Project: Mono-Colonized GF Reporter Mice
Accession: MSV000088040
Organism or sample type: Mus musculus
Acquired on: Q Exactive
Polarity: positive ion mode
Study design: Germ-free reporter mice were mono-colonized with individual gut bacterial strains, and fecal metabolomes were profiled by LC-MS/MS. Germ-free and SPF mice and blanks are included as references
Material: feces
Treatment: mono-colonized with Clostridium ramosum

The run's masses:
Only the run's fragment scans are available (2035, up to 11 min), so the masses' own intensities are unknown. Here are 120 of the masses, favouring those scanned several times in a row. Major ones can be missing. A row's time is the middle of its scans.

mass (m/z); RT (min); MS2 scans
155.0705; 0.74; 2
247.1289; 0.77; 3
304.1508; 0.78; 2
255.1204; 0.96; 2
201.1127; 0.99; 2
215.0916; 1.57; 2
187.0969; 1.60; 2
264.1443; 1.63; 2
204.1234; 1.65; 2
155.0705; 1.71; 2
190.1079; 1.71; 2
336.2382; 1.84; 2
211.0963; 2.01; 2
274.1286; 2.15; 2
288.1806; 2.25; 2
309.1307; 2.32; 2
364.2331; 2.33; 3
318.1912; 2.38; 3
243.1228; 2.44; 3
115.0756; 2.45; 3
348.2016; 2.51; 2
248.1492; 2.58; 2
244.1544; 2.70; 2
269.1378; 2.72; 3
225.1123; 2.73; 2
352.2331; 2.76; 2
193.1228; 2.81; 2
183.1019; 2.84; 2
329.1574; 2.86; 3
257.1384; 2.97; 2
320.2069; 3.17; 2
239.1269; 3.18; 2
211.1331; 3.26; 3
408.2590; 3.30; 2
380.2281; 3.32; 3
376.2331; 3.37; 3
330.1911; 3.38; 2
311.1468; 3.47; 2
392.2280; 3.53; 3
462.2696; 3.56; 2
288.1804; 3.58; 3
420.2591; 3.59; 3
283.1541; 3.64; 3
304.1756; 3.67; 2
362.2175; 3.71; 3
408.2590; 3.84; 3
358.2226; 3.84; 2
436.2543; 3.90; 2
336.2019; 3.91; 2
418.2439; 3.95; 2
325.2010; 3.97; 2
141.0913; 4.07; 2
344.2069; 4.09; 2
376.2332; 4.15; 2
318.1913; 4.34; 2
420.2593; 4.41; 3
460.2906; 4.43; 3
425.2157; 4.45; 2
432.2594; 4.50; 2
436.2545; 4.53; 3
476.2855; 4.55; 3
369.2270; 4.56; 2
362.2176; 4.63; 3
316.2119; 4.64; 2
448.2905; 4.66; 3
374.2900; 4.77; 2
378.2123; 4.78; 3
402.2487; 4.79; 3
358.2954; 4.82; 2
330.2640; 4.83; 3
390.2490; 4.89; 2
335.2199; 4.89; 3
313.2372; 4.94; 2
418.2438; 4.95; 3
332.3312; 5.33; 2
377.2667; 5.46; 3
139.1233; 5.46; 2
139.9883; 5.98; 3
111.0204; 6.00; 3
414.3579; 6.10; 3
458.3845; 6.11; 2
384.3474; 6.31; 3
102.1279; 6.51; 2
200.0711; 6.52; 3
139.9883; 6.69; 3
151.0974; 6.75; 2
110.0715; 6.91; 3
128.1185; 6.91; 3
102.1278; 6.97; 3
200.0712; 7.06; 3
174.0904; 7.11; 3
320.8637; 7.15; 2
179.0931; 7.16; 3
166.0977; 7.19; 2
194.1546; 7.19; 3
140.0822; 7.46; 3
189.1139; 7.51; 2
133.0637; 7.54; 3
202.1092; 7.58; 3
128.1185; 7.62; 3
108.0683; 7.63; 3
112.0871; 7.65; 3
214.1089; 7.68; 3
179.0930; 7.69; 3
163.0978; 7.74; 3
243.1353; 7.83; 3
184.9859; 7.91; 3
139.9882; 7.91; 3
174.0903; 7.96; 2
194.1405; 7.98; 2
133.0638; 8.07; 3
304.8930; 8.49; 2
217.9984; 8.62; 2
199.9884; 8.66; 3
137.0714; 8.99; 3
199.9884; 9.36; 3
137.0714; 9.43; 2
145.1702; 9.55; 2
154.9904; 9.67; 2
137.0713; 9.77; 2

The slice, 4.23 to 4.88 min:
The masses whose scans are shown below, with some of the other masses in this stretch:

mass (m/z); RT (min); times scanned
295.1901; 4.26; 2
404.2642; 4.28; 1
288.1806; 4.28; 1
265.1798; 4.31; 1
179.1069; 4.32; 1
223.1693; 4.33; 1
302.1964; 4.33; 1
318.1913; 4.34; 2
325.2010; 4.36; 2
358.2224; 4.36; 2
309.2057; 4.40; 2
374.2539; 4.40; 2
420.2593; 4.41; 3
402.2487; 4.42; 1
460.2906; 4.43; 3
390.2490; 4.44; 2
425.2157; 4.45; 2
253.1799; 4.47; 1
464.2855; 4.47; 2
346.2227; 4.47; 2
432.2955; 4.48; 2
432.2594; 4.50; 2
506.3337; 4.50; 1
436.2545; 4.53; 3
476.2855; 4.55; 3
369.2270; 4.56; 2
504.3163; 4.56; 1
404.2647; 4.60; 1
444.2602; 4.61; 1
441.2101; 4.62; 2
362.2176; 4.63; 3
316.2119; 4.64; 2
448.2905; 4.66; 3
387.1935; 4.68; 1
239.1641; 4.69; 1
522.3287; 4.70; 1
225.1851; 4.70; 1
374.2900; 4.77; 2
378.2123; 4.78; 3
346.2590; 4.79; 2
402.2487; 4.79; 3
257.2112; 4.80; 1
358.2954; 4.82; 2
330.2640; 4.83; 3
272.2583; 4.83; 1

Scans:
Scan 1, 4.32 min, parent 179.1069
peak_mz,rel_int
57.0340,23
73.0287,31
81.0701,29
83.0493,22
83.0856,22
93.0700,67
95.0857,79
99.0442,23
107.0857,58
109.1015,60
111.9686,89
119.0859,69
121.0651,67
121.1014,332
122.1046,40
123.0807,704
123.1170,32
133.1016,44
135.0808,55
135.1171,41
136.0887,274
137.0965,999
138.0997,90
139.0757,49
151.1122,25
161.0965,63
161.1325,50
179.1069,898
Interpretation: The ion is C11H15O2+. Confidence 1.00.
Assigned peaks:
m/z 93.0700 C7H9+ loss of C4H6O2
m/z 95.0857 C7H11+ loss of C4H4O2
m/z 107.0857 C8H11+ loss of C3H4O2
m/z 109.1015 C8H13+ loss of C3H2O2
m/z 119.0859 C9H11+ loss of C2H4O2
m/z 121.0651 C8H9O+ loss of C3H6O
m/z 133.1016 C10H13+ loss of CH2O2
m/z 135.0808 C9H11O+ loss of C2H4O
m/z 135.1171 C10H15+ loss of CO2
m/z 136.0887 C9H12O+•
m/z 139.0757 C8H11O2+ loss of C3H4
m/z 161.0965 C11H13O+ loss of H2O
m/z 179.1069 C11H15O2+ precursor

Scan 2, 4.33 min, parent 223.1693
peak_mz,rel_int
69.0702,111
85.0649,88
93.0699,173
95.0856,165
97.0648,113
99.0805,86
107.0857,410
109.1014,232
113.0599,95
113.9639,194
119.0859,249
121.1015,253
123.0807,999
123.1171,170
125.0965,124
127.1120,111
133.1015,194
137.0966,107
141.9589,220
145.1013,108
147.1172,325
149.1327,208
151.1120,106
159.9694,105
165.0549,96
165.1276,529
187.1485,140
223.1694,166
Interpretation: The ion is C14H23O2+. Confidence 1.00.
Assigned peaks:
m/z 69.0702 C5H9+
m/z 85.0649 C5H9O+
m/z 93.0699 C7H9+
m/z 95.0856 C7H11+
m/z 97.0648 C6H9O+
m/z 99.0805 C6H11O+
m/z 107.0857 C8H11+
m/z 109.1014 C8H13+
m/z 113.0599 C6H9O2+
m/z 119.0859 C9H11+
m/z 123.1171 C9H15+
m/z 125.0965 C8H13O+ loss of C6H10O
m/z 127.1120 C8H15O+ loss of C6H8O
m/z 133.1015 C10H13+ loss of C4H10O2
m/z 145.1013 C11H13+
m/z 147.1172 C11H15+ loss of C3H8O2
m/z 149.1327 C11H17+ loss of C3H6O2
m/z 151.1120 C10H15O+ loss of C4H8O
m/z 165.1276 C11H17O+ loss of C3H6O
m/z 187.1485 C14H19+ loss of 2 H2O
m/z 223.1694 C14H23O2+ precursor

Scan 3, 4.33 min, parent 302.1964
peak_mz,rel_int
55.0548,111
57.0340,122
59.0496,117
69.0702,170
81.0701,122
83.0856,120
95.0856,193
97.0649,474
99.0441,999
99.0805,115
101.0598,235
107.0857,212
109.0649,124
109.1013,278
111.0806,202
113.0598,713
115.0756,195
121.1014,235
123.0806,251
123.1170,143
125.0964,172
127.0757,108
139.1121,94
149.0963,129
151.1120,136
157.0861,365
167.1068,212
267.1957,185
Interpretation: The ion is C15H28NO5+. Confidence 0.97.
Assigned peaks:
m/z 55.0548 C4H7+
m/z 57.0340 C3H5O+
m/z 59.0496 C3H7O+
m/z 69.0702 C5H9+
m/z 81.0701 C6H9+
m/z 83.0856 C6H11+
m/z 95.0856 C7H11+
m/z 97.0649 C6H9O+
m/z 99.0441 C5H7O2+
m/z 99.0805 C6H11O+
m/z 101.0598 C5H9O2+
m/z 107.0857 C8H11+
m/z 109.0649 C7H9O+
m/z 109.1013 C8H13+
m/z 111.0806 C7H11O+
m/z 113.0598 C6H9O2+
m/z 115.0756 C6H11O2+
m/z 123.1170 C9H15+
m/z 125.0964 C8H13O+
m/z 127.0757 C7H11O2+
m/z 139.1121 C9H15O+
m/z 149.0963 C10H13O+
m/z 151.1120 C10H15O+
m/z 157.0861 C8H13O3+
m/z 167.1068 C10H15O2+

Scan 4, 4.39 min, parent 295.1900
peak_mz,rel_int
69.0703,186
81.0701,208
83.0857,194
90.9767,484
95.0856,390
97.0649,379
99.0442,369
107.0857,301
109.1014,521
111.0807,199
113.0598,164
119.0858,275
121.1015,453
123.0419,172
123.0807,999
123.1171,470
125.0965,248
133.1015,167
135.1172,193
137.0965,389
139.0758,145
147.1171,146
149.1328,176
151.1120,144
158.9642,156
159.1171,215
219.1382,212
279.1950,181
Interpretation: The ion is C17H27O4+. Confidence 0.99.
Assigned peaks:
m/z 69.0703 C5H9+
m/z 81.0701 C6H9+
m/z 83.0857 C6H11+
m/z 95.0856 C7H11+
m/z 97.0649 C6H9O+
m/z 99.0442 C5H7O2+
m/z 107.0857 C8H11+
m/z 109.1014 C8H13+
m/z 111.0807 C7H11O+
m/z 113.0598 C6H9O2+
m/z 119.0858 C9H11+
m/z 123.1171 C9H15+
m/z 125.0965 C8H13O+
m/z 133.1015 C10H13+
m/z 135.1172 C10H15+
m/z 139.0758 C8H11O2+
m/z 147.1171 C11H15+
m/z 149.1328 C11H17+
m/z 151.1120 C10H15O+
m/z 159.1171 C12H15+
m/z 219.1382 C14H19O2+ loss of C3H8O2

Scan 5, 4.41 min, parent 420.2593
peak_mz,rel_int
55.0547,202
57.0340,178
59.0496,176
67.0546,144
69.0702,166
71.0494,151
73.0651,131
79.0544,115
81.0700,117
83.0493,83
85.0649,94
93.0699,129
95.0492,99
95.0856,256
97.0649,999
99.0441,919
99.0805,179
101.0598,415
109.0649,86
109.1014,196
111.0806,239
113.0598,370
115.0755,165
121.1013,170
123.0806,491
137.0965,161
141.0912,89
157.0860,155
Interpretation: Likely formula C20H34O8 ([M+NH4]+, ion C20H38NO8+). Confidence 0.93.
Assigned peaks:
m/z 55.0547 C4H7+
m/z 57.0340 C3H5O+
m/z 59.0496 C3H7O+
m/z 67.0546 C5H7+
m/z 69.0702 C5H9+
m/z 71.0494 C4H7O+
m/z 73.0651 C4H9O+
m/z 79.0544 C6H7+
m/z 81.0700 C6H9+
m/z 83.0493 C5H7O+
m/z 85.0649 C5H9O+
m/z 93.0699 C7H9+
m/z 95.0492 C6H7O+
m/z 95.0856 C7H11+
m/z 97.0649 C6H9O+
m/z 99.0441 C5H7O2+
m/z 99.0805 C6H11O+
m/z 101.0598 C5H9O2+
m/z 109.0649 C7H9O+
m/z 109.1014 C8H13+
m/z 111.0806 C7H11O+
m/z 113.0598 C6H9O2+
m/z 115.0755 C6H11O2+
m/z 141.0912 C8H13O2+
m/z 157.0860 C8H13O3+

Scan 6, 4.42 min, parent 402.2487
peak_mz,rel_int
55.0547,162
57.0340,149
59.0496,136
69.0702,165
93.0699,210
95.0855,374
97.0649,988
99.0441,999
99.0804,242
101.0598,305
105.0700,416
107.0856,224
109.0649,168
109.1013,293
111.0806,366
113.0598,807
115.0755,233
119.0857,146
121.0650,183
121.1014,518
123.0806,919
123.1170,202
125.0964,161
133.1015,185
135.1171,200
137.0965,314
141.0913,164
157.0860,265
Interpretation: Best ion formula, uncertain: C20H36NO7+. Confidence 0.80.
Assigned peaks:
m/z 55.0547 C4H7+
m/z 57.0340 C3H5O+
m/z 59.0496 C3H7O+
m/z 69.0702 C5H9+
m/z 93.0699 C7H9+
m/z 95.0855 C7H11+
m/z 97.0649 C6H9O+
m/z 99.0441 C5H7O2+
m/z 99.0804 C6H11O+
m/z 101.0598 C5H9O2+
m/z 105.0700 C8H9+
m/z 107.0856 C8H11+
m/z 109.0649 C7H9O+
m/z 109.1013 C8H13+
m/z 111.0806 C7H11O+
m/z 113.0598 C6H9O2+
m/z 115.0755 C6H11O2+
m/z 119.0857 C9H11+
m/z 121.0650 C8H9O+
m/z 123.1170 C9H15+
m/z 125.0964 C8H13O+
m/z 133.1015 C10H13+
m/z 135.1171 C10H15+
m/z 141.0913 C8H13O2+
m/z 157.0860 C8H13O3+

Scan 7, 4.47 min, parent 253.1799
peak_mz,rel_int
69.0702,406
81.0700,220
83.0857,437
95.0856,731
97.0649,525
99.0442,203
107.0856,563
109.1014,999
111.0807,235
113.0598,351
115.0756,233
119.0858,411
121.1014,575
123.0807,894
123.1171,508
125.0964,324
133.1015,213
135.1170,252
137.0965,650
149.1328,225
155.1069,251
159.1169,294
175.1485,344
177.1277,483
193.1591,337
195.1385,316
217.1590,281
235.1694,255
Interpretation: The ion is C15H25O3+. Confidence 1.00.
Assigned peaks:
m/z 69.0702 C5H9+
m/z 81.0700 C6H9+
m/z 83.0857 C6H11+
m/z 95.0856 C7H11+
m/z 97.0649 C6H9O+
m/z 99.0442 C5H7O2+
m/z 107.0856 C8H11+
m/z 109.1014 C8H13+
m/z 111.0807 C7H11O+
m/z 113.0598 C6H9O2+
m/z 115.0756 C6H11O2+
m/z 119.0858 C9H11+
m/z 123.1171 C9H15+
m/z 125.0964 C8H13O+
m/z 133.1015 C10H13+
m/z 135.1170 C10H15+
m/z 149.1328 C11H17+
m/z 155.1069 C9H15O2+ loss of C6H10O
m/z 159.1169 C12H15+
m/z 175.1485 C13H19+ loss of C2H6O3
m/z 177.1277 C12H17O+ loss of C3H8O2
m/z 193.1591 C13H21O+ loss of C2H4O2
m/z 195.1385 C12H19O2+ loss of C3H6O
m/z 217.1590 C15H21O+ loss of 2 H2O
m/z 235.1694 C15H23O2+ loss of H2O

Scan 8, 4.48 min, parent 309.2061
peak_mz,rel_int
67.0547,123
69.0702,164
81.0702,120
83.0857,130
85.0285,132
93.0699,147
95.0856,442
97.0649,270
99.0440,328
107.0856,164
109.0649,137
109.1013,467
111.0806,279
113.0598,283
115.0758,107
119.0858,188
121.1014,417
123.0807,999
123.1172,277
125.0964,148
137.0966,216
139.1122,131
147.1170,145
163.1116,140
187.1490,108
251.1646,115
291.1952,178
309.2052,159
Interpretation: The ion is C18H29O4+. Confidence 0.98.
Assigned peaks:
m/z 67.0547 C5H7+
m/z 69.0702 C5H9+
m/z 81.0702 C6H9+
m/z 83.0857 C6H11+
m/z 85.0285 C4H5O2+
m/z 93.0699 C7H9+
m/z 95.0856 C7H11+
m/z 97.0649 C6H9O+
m/z 99.0440 C5H7O2+
m/z 107.0856 C8H11+
m/z 109.0649 C7H9O+
m/z 109.1013 C8H13+
m/z 111.0806 C7H11O+
m/z 113.0598 C6H9O2+
m/z 115.0758 C6H11O2+
m/z 119.0858 C9H11+
m/z 123.1172 C9H15+
m/z 125.0964 C8H13O+
m/z 139.1122 C9H15O+
m/z 147.1170 C11H15+
m/z 163.1116 C11H15O+
m/z 187.1490 C14H19+
m/z 251.1646 C15H23O3+ loss of C3H6O
m/z 291.1952 C18H27O3+ loss of H2O
m/z 309.2052 C18H29O4+ precursor

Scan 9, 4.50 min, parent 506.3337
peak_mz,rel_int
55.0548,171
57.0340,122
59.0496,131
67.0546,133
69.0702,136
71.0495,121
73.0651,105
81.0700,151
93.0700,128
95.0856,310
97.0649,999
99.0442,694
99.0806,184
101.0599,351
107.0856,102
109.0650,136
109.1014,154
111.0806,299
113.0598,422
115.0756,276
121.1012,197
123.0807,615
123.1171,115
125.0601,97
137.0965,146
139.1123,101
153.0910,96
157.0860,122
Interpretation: Low-mass fragments fit 157.0860 C8H13O3+, 139.1123 C9H15O+, 125.0601 C7H9O2+, 123.1171 C9H15+, 115.0756 C6H11O2+, 113.0598 C6H9O2+, 111.0806 C7H11O+, 109.1014 C8H13+, 109.0650 C7H9O+, 107.0856 C8H11+, 101.0599 C5H9O2+, 99.0806 C6H11O+, 99.0442 C5H7O2+, 97.0649 C6H9O+, 95.0856 C7H11+, 93.0700 C7H9+, 81.0700 C6H9+, 73.0651 C4H9O+, 71.0495 C4H7O+, 69.0702 C5H9+, 67.0546 C5H7+, 59.0496 C3H7O+, 57.0340 C3H5O+, 55.0548 C4H7+. Ranked ion formulas (unconfirmed): C25H48NO9+, score 0.31. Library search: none.

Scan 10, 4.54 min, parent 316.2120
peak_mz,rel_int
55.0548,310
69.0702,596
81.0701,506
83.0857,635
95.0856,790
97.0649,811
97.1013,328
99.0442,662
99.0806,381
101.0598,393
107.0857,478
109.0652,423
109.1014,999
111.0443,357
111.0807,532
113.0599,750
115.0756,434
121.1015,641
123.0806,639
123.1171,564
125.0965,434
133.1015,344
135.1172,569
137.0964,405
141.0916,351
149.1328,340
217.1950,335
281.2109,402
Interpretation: Best ion formula, uncertain: C16H30NO5+. Confidence 0.88.
Assigned peaks:
m/z 55.0548 C4H7+
m/z 69.0702 C5H9+
m/z 81.0701 C6H9+
m/z 83.0857 C6H11+
m/z 95.0856 C7H11+
m/z 97.0649 C6H9O+
m/z 97.1013 C7H13+
m/z 99.0442 C5H7O2+
m/z 99.0806 C6H11O+
m/z 101.0598 C5H9O2+
m/z 107.0857 C8H11+
m/z 109.0652 C7H9O+
m/z 109.1014 C8H13+
m/z 111.0443 C6H7O2+
m/z 111.0807 C7H11O+
m/z 113.0599 C6H9O2+
m/z 115.0756 C6H11O2+
m/z 123.1171 C9H15+
m/z 125.0965 C8H13O+
m/z 133.1015 C10H13+
m/z 135.1172 C10H15+
m/z 141.0916 C8H13O2+
m/z 149.1328 C11H17+

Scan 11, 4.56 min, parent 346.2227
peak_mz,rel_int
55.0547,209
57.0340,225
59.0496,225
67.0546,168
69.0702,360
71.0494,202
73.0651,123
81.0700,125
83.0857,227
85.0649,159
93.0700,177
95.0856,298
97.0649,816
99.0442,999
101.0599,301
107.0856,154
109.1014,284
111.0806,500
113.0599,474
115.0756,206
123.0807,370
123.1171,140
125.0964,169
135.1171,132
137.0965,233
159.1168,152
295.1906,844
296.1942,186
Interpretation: Likely formula C17H28O6 ([M+NH4]+, ion C17H32NO6+). Confidence 0.97.
Assigned peaks:
m/z 55.0547 C4H7+
m/z 57.0340 C3H5O+
m/z 59.0496 C3H7O+
m/z 67.0546 C5H7+
m/z 69.0702 C5H9+
m/z 71.0494 C4H7O+
m/z 73.0651 C4H9O+
m/z 81.0700 C6H9+
m/z 83.0857 C6H11+
m/z 85.0649 C5H9O+
m/z 93.0700 C7H9+
m/z 95.0856 C7H11+
m/z 97.0649 C6H9O+
m/z 99.0442 C5H7O2+
m/z 101.0599 C5H9O2+
m/z 107.0856 C8H11+
m/z 109.1014 C8H13+
m/z 111.0806 C7H11O+
m/z 113.0599 C6H9O2+
m/z 115.0756 C6H11O2+
m/z 123.1171 C9H15+
m/z 125.0964 C8H13O+
m/z 135.1171 C10H15+
m/z 159.1168 C12H15+

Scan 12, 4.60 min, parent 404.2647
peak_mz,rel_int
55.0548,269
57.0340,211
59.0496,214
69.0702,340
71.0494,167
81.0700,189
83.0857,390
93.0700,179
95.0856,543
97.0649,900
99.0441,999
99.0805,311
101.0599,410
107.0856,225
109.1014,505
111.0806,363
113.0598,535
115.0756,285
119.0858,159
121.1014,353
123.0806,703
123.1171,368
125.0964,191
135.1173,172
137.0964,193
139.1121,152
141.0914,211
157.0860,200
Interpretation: Likely formula C20H34O7 ([M+NH4]+, ion C20H38NO7+). Confidence 0.96.
Assigned peaks:
m/z 55.0548 C4H7+
m/z 57.0340 C3H5O+
m/z 59.0496 C3H7O+
m/z 69.0702 C5H9+
m/z 71.0494 C4H7O+
m/z 81.0700 C6H9+
m/z 83.0857 C6H11+
m/z 93.0700 C7H9+
m/z 95.0856 C7H11+
m/z 97.0649 C6H9O+
m/z 99.0441 C5H7O2+
m/z 99.0805 C6H11O+
m/z 101.0599 C5H9O2+
m/z 107.0856 C8H11+
m/z 109.1014 C8H13+
m/z 111.0806 C7H11O+
m/z 113.0598 C6H9O2+
m/z 115.0756 C6H11O2+
m/z 119.0858 C9H11+
m/z 123.1171 C9H15+
m/z 125.0964 C8H13O+
m/z 135.1173 C10H15+
m/z 139.1121 C9H15O+
m/z 141.0914 C8H13O2+
m/z 157.0860 C8H13O3+

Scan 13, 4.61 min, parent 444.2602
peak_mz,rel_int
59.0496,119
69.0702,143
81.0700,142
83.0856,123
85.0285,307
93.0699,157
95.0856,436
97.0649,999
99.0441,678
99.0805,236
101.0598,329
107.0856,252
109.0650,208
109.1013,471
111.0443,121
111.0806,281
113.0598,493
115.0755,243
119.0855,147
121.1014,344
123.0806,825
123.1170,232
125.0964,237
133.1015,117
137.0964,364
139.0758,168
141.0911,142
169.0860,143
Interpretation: Ranked ion formulas (unconfirmed): C22H38NO8+, score 0.57. Assuming C22H38NO8+: fragment formulas: 169.0860 C9H13O3+, 141.0911 C8H13O2+, 139.0758 C8H11O2+, 133.1015 C10H13+, 125.0964 C8H13O+, 123.1170 C9H15+, 119.0855 C9H11+, 115.0755 C6H11O2+, 113.0598 C6H9O2+, 111.0806 C7H11O+, 111.0443 C6H7O2+, 109.1013 C8H13+, 109.0650 C7H9O+, 107.0856 C8H11+, 101.0598 C5H9O2+, 99.0805 C6H11O+, 99.0441 C5H7O2+, 97.0649 C6H9O+, 95.0856 C7H11+, 93.0699 C7H9+, 85.0285 C4H5O2+, 83.0856 C6H11+, 81.0700 C6H9+, 69.0702 C5H9+, 59.0496 C3H7O+. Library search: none.

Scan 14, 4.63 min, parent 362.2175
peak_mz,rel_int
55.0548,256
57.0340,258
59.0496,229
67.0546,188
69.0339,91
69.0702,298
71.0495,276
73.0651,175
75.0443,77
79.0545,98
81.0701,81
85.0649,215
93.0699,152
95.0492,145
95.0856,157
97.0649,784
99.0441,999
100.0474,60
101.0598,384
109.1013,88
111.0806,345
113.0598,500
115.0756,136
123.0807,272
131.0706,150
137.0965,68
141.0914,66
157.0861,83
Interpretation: Likely formula C17H28O7 ([M+NH4]+, ion C17H32NO7+). Confidence 0.91.
Assigned peaks:
m/z 55.0548 C4H7+
m/z 57.0340 C3H5O+
m/z 59.0496 C3H7O+
m/z 67.0546 C5H7+
m/z 69.0339 C4H5O+
m/z 69.0702 C5H9+
m/z 71.0495 C4H7O+
m/z 73.0651 C4H9O+
m/z 75.0443 C3H7O2+
m/z 79.0545 C6H7+
m/z 81.0701 C6H9+
m/z 85.0649 C5H9O+
m/z 93.0699 C7H9+
m/z 95.0492 C6H7O+
m/z 95.0856 C7H11+
m/z 97.0649 C6H9O+
m/z 99.0441 C5H7O2+
m/z 101.0598 C5H9O2+
m/z 109.1013 C8H13+
m/z 111.0806 C7H11O+
m/z 113.0598 C6H9O2+
m/z 115.0756 C6H11O2+
m/z 131.0706 C6H11O3+
m/z 141.0914 C8H13O2+
m/z 157.0861 C8H13O3+

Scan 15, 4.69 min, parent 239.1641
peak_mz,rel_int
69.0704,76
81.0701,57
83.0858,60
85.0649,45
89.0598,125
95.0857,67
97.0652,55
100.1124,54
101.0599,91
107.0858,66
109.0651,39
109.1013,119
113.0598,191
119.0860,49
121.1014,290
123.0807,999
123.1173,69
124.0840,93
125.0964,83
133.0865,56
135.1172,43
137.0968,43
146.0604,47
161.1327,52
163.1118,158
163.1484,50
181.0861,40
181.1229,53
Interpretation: The ion is C14H23O3+. Confidence 0.97.
Assigned peaks:
m/z 69.0704 C5H9+
m/z 81.0701 C6H9+
m/z 83.0858 C6H11+
m/z 85.0649 C5H9O+
m/z 95.0857 C7H11+
m/z 97.0652 C6H9O+
m/z 101.0599 C5H9O2+
m/z 107.0858 C8H11+
m/z 109.1013 C8H13+
m/z 113.0598 C6H9O2+
m/z 119.0860 C9H11+
m/z 123.1173 C9H15+
m/z 125.0964 C8H13O+
m/z 135.1172 C10H15+
m/z 161.1327 C12H17+ loss of C2H6O3
m/z 163.1118 C11H15O+ loss of C3H8O2
m/z 163.1484 C12H19+ loss of C2H4O3
m/z 181.0861 C10H13O3+ loss of C4H10
m/z 181.1229 C11H17O2+ loss of C3H6O

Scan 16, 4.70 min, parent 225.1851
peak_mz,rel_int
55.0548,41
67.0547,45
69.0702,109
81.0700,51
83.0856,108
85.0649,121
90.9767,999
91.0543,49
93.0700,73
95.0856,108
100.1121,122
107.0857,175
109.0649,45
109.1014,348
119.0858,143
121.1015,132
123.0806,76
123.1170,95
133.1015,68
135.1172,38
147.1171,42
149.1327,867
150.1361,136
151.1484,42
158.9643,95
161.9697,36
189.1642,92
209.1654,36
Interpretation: Likely formula C14H24O2 ([M+H]+, ion C14H25O2+). Confidence 0.90.
Assigned peaks:
m/z 55.0548 C4H7+
m/z 67.0547 C5H7+
m/z 69.0702 C5H9+
m/z 81.0700 C6H9+
m/z 83.0856 C6H11+
m/z 85.0649 C5H9O+
m/z 91.0543 C7H7+
m/z 93.0700 C7H9+
m/z 95.0856 C7H11+
m/z 107.0857 C8H11+
m/z 109.0649 C7H9O+
m/z 109.1014 C8H13+
m/z 119.0858 C9H11+
m/z 123.1170 C9H15+
m/z 147.1171 C11H15+
m/z 149.1327 C11H17+ loss of C3H8O2
m/z 151.1484 C11H19+ loss of C3H6O2
m/z 189.1642 C14H21+ loss of 2 H2O

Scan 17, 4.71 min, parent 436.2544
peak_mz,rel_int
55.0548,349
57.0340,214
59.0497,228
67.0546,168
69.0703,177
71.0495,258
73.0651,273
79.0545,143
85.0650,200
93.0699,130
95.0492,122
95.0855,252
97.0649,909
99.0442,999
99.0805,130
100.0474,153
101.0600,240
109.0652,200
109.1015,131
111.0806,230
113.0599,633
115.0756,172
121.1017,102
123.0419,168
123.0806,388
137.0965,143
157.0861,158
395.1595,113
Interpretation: Likely formula C20H34O9 ([M+NH4]+, ion C20H38NO9+). Confidence 0.94.
Assigned peaks:
m/z 55.0548 C4H7+
m/z 57.0340 C3H5O+
m/z 59.0497 C3H7O+
m/z 67.0546 C5H7+
m/z 69.0703 C5H9+
m/z 71.0495 C4H7O+
m/z 73.0651 C4H9O+
m/z 79.0545 C6H7+
m/z 85.0650 C5H9O+
m/z 93.0699 C7H9+
m/z 95.0492 C6H7O+
m/z 95.0855 C7H11+
m/z 97.0649 C6H9O+
m/z 99.0442 C5H7O2+
m/z 99.0805 C6H11O+
m/z 101.0600 C5H9O2+
m/z 109.0652 C7H9O+
m/z 109.1015 C8H13+
m/z 111.0806 C7H11O+
m/z 113.0599 C6H9O2+
m/z 115.0756 C6H11O2+
m/z 157.0861 C8H13O3+

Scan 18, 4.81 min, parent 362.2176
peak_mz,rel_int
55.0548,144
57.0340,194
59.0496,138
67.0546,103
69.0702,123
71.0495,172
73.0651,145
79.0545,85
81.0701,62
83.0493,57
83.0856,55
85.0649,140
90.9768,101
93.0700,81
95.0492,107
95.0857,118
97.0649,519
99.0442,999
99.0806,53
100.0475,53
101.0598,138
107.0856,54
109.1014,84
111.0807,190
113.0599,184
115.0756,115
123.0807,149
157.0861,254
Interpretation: Likely formula C17H28O7 ([M+NH4]+, ion C17H32NO7+). Confidence 0.84.
Assigned peaks:
m/z 55.0548 C4H7+
m/z 57.0340 C3H5O+
m/z 59.0496 C3H7O+
m/z 67.0546 C5H7+
m/z 69.0702 C5H9+
m/z 71.0495 C4H7O+
m/z 73.0651 C4H9O+
m/z 79.0545 C6H7+
m/z 81.0701 C6H9+
m/z 83.0493 C5H7O+
m/z 83.0856 C6H11+
m/z 85.0649 C5H9O+
m/z 93.0700 C7H9+
m/z 95.0492 C6H7O+
m/z 95.0857 C7H11+
m/z 97.0649 C6H9O+
m/z 99.0442 C5H7O2+
m/z 99.0806 C6H11O+
m/z 101.0598 C5H9O2+
m/z 107.0856 C8H11+
m/z 109.1014 C8H13+
m/z 111.0807 C7H11O+
m/z 113.0599 C6H9O2+
m/z 115.0756 C6H11O2+
m/z 157.0861 C8H13O3+

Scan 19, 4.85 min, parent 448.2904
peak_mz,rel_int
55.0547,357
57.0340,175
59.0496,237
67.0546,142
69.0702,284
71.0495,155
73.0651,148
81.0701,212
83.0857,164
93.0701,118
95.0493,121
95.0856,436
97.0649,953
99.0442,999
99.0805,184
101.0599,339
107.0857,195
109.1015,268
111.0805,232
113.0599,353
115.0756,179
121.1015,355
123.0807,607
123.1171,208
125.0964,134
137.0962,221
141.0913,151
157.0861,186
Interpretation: Likely formula C22H38O8 ([M+NH4]+, ion C22H42NO8+). Confidence 0.94.
Assigned peaks:
m/z 55.0547 C4H7+
m/z 57.0340 C3H5O+
m/z 59.0496 C3H7O+
m/z 67.0546 C5H7+
m/z 69.0702 C5H9+
m/z 71.0495 C4H7O+
m/z 73.0651 C4H9O+
m/z 81.0701 C6H9+
m/z 83.0857 C6H11+
m/z 93.0701 C7H9+
m/z 95.0493 C6H7O+
m/z 95.0856 C7H11+
m/z 97.0649 C6H9O+
m/z 99.0442 C5H7O2+
m/z 99.0805 C6H11O+
m/z 101.0599 C5H9O2+
m/z 107.0857 C8H11+
m/z 109.1015 C8H13+
m/z 111.0805 C7H11O+
m/z 113.0599 C6H9O2+
m/z 115.0756 C6H11O2+
m/z 123.1171 C9H15+
m/z 125.0964 C8H13O+
m/z 141.0913 C8H13O2+
m/z 157.0861 C8H13O3+

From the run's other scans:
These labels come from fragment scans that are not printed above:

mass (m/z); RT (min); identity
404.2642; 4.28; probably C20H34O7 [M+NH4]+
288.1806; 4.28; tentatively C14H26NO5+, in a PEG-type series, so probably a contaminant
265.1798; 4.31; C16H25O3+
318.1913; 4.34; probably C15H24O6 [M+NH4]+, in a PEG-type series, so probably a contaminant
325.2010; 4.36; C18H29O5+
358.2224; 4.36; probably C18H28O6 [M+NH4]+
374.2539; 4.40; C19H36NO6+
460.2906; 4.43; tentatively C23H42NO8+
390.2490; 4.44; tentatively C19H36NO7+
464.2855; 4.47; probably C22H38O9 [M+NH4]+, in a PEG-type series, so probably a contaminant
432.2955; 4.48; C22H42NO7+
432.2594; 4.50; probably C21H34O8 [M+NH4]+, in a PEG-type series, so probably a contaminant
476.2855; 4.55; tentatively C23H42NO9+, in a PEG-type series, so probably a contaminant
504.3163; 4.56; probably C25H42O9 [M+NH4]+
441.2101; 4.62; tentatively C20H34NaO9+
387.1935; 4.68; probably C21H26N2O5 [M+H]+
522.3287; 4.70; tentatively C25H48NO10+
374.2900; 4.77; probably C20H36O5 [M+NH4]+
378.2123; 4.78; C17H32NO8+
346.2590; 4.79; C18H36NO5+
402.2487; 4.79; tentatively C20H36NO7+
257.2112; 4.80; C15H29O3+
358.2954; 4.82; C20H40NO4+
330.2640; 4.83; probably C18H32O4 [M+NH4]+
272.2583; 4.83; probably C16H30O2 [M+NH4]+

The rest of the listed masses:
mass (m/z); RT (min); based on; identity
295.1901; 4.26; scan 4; C17H27O4+
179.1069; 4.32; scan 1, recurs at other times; C11H15O2+ (perhaps background, or a peak's tail)
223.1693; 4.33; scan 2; C14H23O2+
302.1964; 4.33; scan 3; C15H28NO5+
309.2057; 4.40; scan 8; C18H29O4+
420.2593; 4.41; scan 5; probably C20H34O8 [M+NH4]+, in a PEG-type series, so probably a contaminant
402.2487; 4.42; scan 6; tentatively C20H36NO7+
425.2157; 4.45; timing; probably [M+Na]+ of the molecule that gives 420.2593 (C20H34O8), in a PEG-type series, so probably a contaminant
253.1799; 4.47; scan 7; C15H25O3+
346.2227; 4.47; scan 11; probably C17H28O6 [M+NH4]+
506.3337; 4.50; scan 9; unknown
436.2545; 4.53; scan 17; probably C20H34O9 [M+NH4]+
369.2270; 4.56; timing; probably [M+H-H2O]+ of the molecule that gives 404.2647 (C20H34O7)
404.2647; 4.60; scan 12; probably C20H34O7 [M+NH4]+
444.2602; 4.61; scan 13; unknown
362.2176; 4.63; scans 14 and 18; probably C17H28O7 [M+NH4]+, in a PEG-type series, so probably a contaminant
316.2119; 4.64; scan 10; tentatively C16H30NO5+
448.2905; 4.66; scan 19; probably C22H38O8 [M+NH4]+
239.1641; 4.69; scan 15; C14H23O3+
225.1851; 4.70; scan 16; probably C14H24O2 [M+H]+

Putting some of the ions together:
- At 4.41 min, 2 masses probably come from one molecule, C20H34O8, in a PEG-type series, so probably a contaminant: 420.2593 [M+NH4]+ and 425.2157 [M+Na]+.
- At 4.60 min, 2 masses probably come from one molecule, C20H34O7: 404.2647 [M+NH4]+ and 369.2270 [M+H-H2O]+.